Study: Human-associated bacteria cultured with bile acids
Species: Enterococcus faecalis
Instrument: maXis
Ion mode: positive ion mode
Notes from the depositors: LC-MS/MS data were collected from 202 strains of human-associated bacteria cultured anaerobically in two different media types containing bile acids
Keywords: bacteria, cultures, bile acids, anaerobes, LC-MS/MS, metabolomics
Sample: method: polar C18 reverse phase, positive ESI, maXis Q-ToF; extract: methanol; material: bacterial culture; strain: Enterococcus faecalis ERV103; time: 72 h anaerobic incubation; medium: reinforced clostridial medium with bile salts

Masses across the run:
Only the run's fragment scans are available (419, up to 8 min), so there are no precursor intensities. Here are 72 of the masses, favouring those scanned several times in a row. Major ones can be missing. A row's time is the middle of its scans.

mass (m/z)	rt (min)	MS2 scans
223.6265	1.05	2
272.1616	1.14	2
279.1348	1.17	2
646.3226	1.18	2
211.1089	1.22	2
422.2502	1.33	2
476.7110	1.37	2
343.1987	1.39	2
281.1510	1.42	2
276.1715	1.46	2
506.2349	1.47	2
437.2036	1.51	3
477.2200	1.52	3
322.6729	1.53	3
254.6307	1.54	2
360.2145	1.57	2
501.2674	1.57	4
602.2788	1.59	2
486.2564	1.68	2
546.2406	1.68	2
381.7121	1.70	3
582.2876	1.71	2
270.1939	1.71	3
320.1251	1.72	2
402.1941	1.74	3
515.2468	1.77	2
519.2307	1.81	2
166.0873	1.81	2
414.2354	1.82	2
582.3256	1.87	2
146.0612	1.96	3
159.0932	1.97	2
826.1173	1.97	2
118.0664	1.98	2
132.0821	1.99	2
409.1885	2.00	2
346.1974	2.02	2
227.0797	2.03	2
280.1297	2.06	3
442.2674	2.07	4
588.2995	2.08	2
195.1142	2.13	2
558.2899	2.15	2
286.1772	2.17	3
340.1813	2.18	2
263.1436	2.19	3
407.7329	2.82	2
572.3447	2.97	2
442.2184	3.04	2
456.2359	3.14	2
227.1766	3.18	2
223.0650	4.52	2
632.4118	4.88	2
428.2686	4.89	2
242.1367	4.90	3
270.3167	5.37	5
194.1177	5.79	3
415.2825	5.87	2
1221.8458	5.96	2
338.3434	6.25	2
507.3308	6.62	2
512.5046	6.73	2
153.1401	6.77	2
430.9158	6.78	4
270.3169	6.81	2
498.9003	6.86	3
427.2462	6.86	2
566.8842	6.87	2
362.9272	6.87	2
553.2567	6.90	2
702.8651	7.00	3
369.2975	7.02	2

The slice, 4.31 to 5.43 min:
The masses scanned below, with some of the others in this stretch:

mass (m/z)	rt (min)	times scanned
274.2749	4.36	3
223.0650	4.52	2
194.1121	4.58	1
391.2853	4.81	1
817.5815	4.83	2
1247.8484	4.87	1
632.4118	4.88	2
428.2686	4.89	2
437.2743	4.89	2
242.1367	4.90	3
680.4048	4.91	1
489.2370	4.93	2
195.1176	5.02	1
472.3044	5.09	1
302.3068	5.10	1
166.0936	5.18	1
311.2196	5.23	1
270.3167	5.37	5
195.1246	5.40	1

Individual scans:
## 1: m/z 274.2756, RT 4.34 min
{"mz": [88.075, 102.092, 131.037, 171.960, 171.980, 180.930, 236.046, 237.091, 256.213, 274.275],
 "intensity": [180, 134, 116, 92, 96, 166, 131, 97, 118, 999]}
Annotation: Ion formula probably C16H36NO2+.

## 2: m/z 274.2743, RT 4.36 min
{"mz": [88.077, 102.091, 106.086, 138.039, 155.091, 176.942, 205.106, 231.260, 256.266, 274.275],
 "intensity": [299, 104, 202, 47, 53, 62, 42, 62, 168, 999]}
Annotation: Composition C16H36NO2+; not identified further.

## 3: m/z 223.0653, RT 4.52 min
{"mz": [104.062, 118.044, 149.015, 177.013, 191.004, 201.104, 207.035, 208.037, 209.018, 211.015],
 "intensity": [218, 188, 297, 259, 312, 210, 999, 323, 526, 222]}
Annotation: Ion formula probably C9H19S3+. This scan alone may not settle the call. Much of the strong signal is not assigned to this ion.

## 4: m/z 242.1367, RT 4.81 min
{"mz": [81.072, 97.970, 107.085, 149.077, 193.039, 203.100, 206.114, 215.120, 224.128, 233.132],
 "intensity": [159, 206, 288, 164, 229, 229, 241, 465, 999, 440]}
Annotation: Small ions: 107.085 C8H11+.

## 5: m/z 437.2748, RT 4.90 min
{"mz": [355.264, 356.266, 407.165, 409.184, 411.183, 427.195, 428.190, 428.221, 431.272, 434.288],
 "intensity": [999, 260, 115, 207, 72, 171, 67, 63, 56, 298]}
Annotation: Ion formula probably C25H41O4S+. This scan alone may not settle the call. Much of the strong signal is not assigned to this ion.

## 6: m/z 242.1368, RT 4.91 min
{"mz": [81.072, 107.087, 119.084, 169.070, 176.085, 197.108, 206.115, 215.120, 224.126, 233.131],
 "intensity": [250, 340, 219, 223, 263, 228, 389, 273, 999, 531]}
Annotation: Mass differences fit H2O to 224.126, 2 H2O to 206.115.

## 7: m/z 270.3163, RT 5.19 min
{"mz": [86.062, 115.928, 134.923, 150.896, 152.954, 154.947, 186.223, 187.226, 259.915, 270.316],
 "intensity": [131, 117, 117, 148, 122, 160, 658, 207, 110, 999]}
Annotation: Ion formula probably C18H40N+. Much of the strong signal is not assigned to this ion.

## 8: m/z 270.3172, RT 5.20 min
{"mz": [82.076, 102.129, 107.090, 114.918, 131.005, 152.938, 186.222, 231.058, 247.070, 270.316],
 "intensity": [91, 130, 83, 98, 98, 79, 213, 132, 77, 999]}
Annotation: Ion formula probably C18H40N+. This scan alone may not settle the call.

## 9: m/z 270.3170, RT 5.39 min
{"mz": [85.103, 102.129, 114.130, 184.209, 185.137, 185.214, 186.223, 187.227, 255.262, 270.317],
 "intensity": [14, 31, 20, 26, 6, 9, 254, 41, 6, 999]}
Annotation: Composition C18H40N+; not identified further. This scan alone may not settle the call.

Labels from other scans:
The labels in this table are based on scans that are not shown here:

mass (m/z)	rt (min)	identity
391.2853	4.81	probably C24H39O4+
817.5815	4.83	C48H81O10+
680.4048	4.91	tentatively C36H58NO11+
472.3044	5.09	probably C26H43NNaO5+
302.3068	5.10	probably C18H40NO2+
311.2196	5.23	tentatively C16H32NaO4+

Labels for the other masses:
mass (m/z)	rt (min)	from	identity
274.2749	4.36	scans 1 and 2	tentatively C16H36NO2+
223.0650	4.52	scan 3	tentatively C9H19S3+ (the spectrum may be mixed)
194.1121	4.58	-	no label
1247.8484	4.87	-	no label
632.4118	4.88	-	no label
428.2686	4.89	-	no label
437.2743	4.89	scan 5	tentatively C25H41O4S+ (the spectrum may be mixed)
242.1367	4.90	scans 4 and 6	no label
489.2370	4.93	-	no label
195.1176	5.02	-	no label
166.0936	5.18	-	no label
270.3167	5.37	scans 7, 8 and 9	tentatively C18H40N+ (the spectrum may be mixed)
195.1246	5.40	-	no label